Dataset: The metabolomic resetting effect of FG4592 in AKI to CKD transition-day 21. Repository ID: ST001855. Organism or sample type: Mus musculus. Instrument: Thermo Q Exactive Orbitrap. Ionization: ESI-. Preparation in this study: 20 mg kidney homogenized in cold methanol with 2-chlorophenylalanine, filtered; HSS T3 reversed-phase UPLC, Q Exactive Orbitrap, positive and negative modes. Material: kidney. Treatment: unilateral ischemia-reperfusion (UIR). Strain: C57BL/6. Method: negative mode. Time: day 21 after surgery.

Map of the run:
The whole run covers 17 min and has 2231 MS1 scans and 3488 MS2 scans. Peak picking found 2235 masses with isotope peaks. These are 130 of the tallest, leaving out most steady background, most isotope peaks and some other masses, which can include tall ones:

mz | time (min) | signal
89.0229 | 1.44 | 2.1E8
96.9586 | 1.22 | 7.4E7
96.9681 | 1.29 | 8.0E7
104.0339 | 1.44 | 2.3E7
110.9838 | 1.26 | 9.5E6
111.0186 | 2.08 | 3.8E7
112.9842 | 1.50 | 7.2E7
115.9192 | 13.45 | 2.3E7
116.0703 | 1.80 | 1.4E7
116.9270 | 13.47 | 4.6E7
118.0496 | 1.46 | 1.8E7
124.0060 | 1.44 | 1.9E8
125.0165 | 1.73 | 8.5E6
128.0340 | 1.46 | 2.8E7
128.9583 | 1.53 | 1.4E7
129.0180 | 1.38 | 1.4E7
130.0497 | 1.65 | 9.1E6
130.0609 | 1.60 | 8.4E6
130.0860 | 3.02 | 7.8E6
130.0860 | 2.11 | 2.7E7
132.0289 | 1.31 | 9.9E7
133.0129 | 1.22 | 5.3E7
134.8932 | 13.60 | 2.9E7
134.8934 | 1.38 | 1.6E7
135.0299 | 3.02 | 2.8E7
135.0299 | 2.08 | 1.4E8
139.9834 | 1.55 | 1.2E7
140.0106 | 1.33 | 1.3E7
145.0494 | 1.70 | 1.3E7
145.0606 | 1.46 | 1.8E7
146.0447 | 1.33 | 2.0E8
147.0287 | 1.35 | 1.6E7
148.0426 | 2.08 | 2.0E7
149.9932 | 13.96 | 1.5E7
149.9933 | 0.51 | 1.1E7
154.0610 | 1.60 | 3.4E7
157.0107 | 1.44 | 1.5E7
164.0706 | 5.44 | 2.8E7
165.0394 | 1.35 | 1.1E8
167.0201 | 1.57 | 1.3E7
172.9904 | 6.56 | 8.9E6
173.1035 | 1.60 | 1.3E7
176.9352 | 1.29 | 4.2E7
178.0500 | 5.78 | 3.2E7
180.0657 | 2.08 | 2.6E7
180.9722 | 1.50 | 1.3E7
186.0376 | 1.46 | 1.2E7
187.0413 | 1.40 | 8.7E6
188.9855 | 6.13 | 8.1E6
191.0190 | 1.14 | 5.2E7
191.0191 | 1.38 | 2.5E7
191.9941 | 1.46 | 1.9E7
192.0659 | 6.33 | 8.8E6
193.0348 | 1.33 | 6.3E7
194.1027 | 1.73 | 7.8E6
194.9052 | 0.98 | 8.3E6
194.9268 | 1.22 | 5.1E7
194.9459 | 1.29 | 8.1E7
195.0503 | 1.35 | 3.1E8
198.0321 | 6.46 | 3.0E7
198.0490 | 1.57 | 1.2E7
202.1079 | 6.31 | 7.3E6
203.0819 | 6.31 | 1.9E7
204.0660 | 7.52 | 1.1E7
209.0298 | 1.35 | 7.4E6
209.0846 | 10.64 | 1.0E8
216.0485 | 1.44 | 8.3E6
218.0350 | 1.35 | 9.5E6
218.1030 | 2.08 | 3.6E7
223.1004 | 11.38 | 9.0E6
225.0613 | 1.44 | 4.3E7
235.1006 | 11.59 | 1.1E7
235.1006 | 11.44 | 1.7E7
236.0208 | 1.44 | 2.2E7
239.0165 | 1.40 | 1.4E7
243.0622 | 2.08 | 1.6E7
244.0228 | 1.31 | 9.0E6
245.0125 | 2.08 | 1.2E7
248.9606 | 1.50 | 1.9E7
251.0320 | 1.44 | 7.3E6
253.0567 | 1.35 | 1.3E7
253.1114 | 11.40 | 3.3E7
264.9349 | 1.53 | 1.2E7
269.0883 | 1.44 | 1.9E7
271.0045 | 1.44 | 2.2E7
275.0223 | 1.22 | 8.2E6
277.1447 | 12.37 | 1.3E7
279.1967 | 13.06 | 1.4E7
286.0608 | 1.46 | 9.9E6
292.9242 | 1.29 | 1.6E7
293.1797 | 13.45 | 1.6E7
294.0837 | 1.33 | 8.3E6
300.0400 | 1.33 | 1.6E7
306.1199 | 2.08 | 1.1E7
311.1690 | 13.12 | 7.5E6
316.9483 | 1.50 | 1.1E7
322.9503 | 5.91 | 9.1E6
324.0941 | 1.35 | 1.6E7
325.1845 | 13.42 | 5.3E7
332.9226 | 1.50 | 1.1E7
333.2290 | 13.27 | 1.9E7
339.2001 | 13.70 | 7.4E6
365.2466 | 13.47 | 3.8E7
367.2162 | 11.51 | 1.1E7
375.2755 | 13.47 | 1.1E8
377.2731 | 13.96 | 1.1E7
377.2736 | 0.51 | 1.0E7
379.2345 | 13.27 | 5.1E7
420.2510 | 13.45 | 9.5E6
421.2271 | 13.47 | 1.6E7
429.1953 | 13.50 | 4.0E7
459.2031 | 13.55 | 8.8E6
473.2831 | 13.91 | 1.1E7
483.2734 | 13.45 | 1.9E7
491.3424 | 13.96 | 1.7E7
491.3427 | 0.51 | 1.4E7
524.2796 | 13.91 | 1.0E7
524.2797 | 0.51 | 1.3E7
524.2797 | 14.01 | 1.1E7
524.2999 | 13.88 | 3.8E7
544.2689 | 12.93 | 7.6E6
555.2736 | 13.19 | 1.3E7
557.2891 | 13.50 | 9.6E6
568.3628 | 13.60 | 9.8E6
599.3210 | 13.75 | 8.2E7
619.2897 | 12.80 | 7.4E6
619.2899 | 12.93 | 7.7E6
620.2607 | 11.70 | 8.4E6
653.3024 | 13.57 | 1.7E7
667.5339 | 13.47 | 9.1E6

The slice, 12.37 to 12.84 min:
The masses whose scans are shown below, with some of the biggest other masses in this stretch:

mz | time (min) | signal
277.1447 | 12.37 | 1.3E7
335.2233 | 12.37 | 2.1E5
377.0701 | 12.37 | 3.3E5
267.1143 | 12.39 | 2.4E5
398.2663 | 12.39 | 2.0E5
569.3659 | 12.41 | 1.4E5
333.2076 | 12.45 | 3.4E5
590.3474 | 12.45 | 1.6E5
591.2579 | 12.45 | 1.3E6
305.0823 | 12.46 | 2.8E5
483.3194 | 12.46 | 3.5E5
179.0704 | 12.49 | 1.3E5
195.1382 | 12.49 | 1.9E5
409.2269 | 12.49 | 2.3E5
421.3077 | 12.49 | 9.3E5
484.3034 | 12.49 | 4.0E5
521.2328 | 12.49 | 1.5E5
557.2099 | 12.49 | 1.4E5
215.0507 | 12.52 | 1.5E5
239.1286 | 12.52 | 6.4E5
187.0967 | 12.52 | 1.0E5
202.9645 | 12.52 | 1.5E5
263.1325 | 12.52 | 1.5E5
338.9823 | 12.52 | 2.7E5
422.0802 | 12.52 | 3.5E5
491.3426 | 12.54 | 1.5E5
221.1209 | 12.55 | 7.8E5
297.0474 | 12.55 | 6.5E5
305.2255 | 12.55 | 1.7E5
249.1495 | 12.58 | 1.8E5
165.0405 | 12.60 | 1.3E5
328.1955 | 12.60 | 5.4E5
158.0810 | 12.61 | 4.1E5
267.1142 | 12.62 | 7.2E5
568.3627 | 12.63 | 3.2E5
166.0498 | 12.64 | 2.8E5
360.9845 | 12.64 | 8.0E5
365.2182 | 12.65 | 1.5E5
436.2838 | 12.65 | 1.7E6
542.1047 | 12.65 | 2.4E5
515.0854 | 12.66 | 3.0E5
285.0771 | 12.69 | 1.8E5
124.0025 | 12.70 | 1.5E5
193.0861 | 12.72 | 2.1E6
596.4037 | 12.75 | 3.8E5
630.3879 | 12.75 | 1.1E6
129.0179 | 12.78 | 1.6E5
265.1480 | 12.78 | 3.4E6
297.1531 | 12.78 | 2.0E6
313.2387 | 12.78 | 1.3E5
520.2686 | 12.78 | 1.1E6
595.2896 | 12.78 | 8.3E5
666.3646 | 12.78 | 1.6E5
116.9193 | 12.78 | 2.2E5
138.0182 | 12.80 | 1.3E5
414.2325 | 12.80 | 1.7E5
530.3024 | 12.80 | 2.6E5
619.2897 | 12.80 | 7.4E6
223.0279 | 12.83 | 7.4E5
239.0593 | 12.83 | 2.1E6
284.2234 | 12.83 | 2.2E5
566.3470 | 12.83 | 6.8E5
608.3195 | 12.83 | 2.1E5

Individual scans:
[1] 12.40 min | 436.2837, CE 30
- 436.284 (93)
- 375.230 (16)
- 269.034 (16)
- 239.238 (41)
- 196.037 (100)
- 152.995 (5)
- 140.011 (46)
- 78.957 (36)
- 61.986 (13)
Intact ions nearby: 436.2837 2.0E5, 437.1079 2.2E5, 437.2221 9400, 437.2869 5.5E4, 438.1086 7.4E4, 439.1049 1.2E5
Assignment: The ion is C21H43NO6P-. (p = 1.00). Class: Glycerophospholipids.
Annotated peaks:
  78.957 O3P-
  140.011 C2H7NO4P-
  152.995 C3H6O5P-
  239.238 C16H31O-
  375.230 C19H36O5P- (loss of C2H7NO)
  436.284 precursor

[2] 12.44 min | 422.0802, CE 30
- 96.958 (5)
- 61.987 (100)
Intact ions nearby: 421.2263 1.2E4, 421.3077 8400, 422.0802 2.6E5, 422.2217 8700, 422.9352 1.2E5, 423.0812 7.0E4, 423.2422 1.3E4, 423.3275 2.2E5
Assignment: Reads as inorganic or metal-containing ion. (p = 0.80)

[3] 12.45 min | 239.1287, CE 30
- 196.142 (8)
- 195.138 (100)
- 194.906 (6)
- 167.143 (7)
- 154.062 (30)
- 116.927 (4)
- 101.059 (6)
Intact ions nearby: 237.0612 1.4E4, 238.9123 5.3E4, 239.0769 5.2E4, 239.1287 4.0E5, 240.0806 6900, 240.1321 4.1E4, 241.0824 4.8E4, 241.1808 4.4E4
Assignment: Ion C13H19O4-, likely [M-H]- of C13H20O4; structure open. (p = 0.98).
Possible structures for C13H20O4 [M-H]- (probability):
  CC(C)CC(=O)C1=C(O)C(CC(C)C)OC1=O, p=0.07
  CC(C)(C)C(=O)C1(O)OC(=O)C=C1C(C)(C)C (in silico), p=0.07
  not listed, p=0.86
Annotated peaks:
  101.059 C5H9O2-
  167.143 C11H19O- (loss of C2O3)
  195.138 C12H19O2- (loss of CO2)

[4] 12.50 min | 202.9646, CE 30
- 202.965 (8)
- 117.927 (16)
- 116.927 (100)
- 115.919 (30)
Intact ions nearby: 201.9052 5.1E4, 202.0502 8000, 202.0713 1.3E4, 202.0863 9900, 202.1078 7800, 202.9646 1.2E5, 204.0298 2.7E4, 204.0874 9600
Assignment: Reads as inorganic or metal-containing ion. (p = 0.80)

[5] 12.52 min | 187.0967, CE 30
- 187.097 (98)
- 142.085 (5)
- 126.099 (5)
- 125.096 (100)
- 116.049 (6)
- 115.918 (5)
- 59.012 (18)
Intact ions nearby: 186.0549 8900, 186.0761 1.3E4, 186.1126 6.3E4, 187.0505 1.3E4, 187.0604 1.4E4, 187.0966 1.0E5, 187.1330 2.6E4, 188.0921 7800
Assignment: [M-H]- of C9H16O4; best candidate, uncertain: Azelaic acid, O=C(O)CCCCCCCC(=O)O. (p = 0.53).
Possible structures for C9H16O4 [M-H]- (probability):
  Azelaic acid, O=C(O)CCCCCCCC(=O)O, p=0.53
  3-ethylheptanedioic acid, CCC(CCCC(=O)O)CC(=O)O, p=0.06
  3,4-dimethylheptanedioic acid, CC(CCC(=O)O)C(C)CC(=O)O, p=0.05
  not listed, p=0.36
Annotated peaks:
  59.012 C2H3O2-
  125.096 C8H13O- (loss of CH2O3)
  187.097 precursor

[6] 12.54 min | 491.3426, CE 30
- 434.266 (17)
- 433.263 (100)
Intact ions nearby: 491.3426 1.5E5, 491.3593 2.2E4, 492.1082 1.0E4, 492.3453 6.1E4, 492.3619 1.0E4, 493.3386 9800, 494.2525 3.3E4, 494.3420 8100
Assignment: Ranked ion formulas (unconfirmed): C35H43N2-, score 0.20.

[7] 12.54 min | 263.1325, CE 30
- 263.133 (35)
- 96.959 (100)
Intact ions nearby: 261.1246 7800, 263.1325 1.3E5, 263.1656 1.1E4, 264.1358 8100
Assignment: Ranked ion formulas (unconfirmed): C12H23O4S-, score 0.27.

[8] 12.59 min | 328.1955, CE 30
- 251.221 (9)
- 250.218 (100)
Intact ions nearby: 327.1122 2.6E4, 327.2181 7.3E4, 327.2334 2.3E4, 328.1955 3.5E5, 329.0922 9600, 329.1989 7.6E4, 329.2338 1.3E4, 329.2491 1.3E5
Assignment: Ranked ion formulas (unconfirmed): C17H30NO3S-, score 0.46.

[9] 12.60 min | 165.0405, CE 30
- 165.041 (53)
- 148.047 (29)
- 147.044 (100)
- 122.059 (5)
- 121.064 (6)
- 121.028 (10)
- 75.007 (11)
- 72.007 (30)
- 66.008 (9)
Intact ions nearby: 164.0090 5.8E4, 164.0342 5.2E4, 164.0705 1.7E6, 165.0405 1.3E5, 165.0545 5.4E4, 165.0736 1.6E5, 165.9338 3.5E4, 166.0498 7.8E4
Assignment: The ion is C5H9O6-. Some main peaks are unassigned, so the spectrum may be mixed. The spectrum may be mixed.

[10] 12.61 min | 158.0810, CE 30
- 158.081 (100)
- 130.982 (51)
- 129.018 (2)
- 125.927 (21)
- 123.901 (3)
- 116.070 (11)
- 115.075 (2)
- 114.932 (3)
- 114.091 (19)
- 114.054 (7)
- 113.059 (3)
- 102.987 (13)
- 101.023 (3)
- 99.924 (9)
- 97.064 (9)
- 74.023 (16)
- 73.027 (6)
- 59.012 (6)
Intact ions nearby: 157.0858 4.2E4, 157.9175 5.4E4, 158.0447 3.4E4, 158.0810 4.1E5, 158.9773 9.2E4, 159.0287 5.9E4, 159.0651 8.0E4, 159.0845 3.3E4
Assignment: Ion formula probably C7H12NO3-.

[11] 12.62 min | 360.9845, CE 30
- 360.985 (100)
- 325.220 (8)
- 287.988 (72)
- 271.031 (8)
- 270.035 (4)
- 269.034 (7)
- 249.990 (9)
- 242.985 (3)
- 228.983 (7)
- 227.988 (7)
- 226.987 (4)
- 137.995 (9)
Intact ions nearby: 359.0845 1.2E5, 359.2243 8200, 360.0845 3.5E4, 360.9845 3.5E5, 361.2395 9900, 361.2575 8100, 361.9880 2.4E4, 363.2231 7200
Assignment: Ranked ion formulas (unconfirmed): C7H11N2O11P2-, score 0.10.

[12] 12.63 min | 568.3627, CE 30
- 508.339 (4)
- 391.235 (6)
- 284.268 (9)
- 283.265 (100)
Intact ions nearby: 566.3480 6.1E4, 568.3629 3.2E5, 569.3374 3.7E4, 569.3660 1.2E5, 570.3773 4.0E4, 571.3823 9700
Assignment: Lipid: LPC 18:0 (C26H54NO7P, [M+HCOO]-).
Annotated peaks:
  283.265 C18H35O2-
  508.339 C25H51NO7P- (loss of C2H4O2)

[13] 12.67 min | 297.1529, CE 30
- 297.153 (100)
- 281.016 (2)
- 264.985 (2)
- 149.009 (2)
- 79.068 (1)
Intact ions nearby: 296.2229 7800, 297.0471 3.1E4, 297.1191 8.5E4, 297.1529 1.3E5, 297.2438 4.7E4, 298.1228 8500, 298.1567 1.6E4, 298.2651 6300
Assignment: The ion is C16H25O3S-. A better scan would help confirm this. The spectrum may be mixed.

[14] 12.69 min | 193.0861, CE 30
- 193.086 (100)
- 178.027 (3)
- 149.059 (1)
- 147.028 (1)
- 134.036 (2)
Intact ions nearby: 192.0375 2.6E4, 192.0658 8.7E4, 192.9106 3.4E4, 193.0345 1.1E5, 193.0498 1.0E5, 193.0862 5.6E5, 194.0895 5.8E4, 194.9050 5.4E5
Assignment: Ion C11H13O3-, likely [M-H]- of C11H14O3; structure open.

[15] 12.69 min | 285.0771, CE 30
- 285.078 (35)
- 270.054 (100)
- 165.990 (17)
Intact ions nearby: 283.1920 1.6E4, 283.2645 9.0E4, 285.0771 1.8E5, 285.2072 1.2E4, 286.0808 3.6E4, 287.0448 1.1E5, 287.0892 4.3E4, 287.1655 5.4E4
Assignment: Reads as iron adduct ion (FeC13H20NONa-). (p = 0.64)

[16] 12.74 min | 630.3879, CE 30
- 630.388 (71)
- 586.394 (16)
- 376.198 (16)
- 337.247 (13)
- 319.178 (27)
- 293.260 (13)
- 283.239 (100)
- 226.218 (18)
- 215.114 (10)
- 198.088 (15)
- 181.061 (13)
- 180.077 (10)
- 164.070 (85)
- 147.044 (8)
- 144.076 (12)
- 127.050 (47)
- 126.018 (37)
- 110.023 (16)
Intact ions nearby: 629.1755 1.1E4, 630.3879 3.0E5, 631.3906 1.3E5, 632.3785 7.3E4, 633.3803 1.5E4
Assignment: Precursor loses CO2 to 586.394. Ranked ion formulas (unconfirmed): C36H57NO6P-, score 0.23.

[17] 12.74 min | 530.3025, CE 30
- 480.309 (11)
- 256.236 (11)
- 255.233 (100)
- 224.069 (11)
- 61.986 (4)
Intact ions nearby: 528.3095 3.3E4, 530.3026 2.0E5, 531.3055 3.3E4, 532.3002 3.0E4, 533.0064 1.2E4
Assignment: Probably LPC 16:0, C24H50NO7P, as [M+Cl]-. (p = 0.78).
Annotated peaks:
  255.233 C16H31O2-

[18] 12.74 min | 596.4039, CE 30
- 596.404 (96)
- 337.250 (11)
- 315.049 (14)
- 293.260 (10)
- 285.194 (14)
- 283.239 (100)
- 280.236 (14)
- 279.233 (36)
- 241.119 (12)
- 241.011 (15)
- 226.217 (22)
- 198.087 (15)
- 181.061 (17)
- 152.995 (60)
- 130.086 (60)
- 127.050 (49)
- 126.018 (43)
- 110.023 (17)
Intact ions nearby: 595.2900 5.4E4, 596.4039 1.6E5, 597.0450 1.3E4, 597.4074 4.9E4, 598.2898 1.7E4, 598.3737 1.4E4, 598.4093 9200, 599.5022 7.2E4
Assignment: Ranked ion formulas (unconfirmed): C33H59NO6P-, score 0.63. The first would be C33H60NO6P as [M-H]-. If C33H59NO6P-: assigned product ions: 337.250 C17H38O4P-, 283.239 C21H31-, 279.233 C18H31O2-, 226.217 C14H28NO-, 198.087 C6H17NO4P-, 181.061 C6H14O4P-, 152.995 C3H6O5P-, 130.086 C6H12NO2-, 127.050 C3H12O3P-, 126.018 C5H4NO3-, 110.023 C5H4NO2-.

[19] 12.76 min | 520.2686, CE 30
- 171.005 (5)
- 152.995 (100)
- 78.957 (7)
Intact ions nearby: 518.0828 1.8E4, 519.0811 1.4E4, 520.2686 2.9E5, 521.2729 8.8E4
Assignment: LPS 18:2, C24H44NO9P, [M-H]- (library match). The chain is known only by its carbons and double bonds.
Annotated peaks:
  78.957 O3P-
  152.995 C3H6O5P-

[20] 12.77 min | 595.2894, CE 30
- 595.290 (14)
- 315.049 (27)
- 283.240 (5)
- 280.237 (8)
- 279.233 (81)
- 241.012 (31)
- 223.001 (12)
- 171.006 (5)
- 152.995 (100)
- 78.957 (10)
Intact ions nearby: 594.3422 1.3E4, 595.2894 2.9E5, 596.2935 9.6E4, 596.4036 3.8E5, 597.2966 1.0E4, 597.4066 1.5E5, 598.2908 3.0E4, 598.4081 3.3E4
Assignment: Fragments are those of a lysophosphatidylinositol. Mass fits LPI 18:2, C27H49O12P, as [M-H]-. Double-bond position and branching are not determined.
Annotated peaks:
  78.957 O3P-
  152.995 C3H6O5P-
  279.233 C18H31O2-
  283.240 C21H31-
  595.290 precursor

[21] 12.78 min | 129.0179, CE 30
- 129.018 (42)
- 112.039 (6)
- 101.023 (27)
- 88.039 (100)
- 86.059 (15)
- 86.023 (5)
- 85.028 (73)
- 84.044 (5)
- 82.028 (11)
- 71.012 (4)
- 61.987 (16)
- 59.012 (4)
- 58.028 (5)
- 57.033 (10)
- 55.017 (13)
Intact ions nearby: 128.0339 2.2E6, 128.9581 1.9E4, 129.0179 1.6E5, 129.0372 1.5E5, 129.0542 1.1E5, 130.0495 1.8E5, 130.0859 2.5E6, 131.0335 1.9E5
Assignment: Precursor loses CO2 to 85.028. By mass alone: 57.033 C3H5O-, 55.017 C3H3O-. The spectrum may be mixed.

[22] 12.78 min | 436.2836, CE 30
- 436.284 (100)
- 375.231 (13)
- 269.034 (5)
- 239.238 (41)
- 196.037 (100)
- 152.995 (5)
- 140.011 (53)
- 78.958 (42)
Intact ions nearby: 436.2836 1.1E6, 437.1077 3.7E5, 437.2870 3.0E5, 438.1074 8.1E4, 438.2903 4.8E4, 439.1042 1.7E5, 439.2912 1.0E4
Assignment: The ion is C21H43NO6P-. (p = 1.00). Class: Glycerophospholipids.
Annotated peaks:
  78.958 O3P-
  140.011 C2H7NO4P-
  152.995 C3H6O5P-
  239.238 C16H31O-
  375.231 C19H36O5P- (loss of C2H7NO)
  436.284 precursor

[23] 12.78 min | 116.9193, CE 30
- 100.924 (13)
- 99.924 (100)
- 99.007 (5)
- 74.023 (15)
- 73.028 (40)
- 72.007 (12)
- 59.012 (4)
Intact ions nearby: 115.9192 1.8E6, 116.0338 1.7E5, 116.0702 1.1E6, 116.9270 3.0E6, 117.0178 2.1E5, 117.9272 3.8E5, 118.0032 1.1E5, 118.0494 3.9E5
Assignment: Unknown. The spectrum may be mixed.

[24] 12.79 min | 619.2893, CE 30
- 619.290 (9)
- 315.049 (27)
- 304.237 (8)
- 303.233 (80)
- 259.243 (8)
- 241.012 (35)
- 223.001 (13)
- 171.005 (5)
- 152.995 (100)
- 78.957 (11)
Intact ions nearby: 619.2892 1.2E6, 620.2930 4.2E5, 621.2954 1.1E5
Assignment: LPI 20:4, C29H49O12P, [M-H]-; lysophosphatidylinositol by its class-specific fragments.
Annotated peaks:
  78.957 O3P-
  152.995 C3H6O5P-
  259.243 C19H31-
  303.233 C20H31O2-
  619.290 precursor

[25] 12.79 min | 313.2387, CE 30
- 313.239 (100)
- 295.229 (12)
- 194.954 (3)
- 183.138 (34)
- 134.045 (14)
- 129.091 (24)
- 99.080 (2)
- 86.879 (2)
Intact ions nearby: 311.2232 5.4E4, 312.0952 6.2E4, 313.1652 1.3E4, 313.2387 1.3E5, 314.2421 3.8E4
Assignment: The ion is C18H33O4-. (p = 1.00).
Annotated peaks:
  99.080 C6H11O-
  129.091 C7H13O2-
  183.138 C11H19O2-
  313.239 precursor

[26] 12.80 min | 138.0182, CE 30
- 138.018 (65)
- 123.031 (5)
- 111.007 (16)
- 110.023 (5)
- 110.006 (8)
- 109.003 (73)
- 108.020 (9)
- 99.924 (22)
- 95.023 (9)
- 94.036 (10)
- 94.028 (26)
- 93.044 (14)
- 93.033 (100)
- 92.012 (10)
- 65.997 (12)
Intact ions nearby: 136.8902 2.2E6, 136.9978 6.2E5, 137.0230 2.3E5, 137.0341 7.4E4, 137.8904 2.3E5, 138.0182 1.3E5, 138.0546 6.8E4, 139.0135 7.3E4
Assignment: The ion is C6H4NO3-. The spectrum may be mixed.

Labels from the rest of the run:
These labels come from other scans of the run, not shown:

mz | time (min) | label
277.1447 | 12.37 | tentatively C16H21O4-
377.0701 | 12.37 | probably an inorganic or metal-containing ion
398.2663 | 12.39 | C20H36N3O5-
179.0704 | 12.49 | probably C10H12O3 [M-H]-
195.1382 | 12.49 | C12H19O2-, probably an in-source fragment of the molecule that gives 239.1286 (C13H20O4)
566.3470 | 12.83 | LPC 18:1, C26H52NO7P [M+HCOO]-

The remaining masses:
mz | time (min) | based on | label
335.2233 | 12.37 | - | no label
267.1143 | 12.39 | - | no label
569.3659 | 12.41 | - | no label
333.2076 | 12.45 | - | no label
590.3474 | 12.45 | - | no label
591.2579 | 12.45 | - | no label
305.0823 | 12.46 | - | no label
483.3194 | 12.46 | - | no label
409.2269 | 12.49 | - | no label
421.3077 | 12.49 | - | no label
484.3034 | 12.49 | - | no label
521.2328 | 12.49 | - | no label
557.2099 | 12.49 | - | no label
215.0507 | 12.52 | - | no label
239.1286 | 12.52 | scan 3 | probably C13H20O4 [M-H]-
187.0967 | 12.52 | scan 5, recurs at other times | tentatively Azelaic acid, C9H16O4 [M-H]- (perhaps background, or a peak's tail)
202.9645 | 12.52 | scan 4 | probably an inorganic or metal-containing ion
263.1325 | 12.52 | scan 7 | no label
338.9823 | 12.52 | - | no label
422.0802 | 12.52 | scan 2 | probably an inorganic or metal-containing ion
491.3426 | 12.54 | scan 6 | no label
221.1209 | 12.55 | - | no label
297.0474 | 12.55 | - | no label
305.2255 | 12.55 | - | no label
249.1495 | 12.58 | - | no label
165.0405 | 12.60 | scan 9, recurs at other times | probably C5H9O6- (the spectrum may be mixed) (perhaps background, or a peak's tail)
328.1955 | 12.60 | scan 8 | no label
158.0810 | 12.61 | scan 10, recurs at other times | tentatively C7H12NO3- (perhaps background, or a peak's tail)
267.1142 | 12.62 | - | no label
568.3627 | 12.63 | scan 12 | LPC 18:0, C26H54NO7P [M+HCOO]-
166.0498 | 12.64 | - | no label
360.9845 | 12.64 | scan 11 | no label
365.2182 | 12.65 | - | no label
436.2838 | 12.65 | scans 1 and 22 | C21H43NO6P-
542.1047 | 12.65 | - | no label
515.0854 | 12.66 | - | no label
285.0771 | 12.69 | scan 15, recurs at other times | probably an iron adduct ion (perhaps background, or a peak's tail)
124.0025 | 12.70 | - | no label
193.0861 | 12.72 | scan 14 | probably C11H14O3 [M-H]-
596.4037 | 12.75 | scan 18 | no label
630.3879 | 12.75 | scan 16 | no label
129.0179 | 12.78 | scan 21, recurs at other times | no label (perhaps background, or a peak's tail)
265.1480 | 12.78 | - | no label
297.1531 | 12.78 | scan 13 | probably C16H25O3S- (the spectrum may be mixed)
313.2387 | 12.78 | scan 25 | C18H33O4-
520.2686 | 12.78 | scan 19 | putatively LPS 18:2, C24H44NO9P [M-H]-
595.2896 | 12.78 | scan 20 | LPI 18:2, C27H49O12P [M-H]-
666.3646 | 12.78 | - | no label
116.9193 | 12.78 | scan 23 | no label
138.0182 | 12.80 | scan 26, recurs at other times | probably C6H4NO3- (the spectrum may be mixed) (perhaps background, or a peak's tail)
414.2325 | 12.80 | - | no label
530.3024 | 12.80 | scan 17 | likely LPC 16:0, C24H50NO7P [M+Cl]-
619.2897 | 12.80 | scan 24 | LPI 20:4, C29H49O12P [M-H]-
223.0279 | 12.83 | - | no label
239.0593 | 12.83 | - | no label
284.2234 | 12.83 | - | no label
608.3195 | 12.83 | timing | probably [M+CF3COO]- of the molecule that gives 530.3024 (likely LPC 16:0)

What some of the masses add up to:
- At 12.52 min, 2 masses probably come from one molecule, C13H20O4: 239.1286 [M-H]- and 195.1382 fragment.
- At 12.80 min, 2 masses probably come from one molecule, likely LPC 16:0 (C24H50NO7P): 530.3024 [M+Cl]- and 608.3195 [M+CF3COO]-.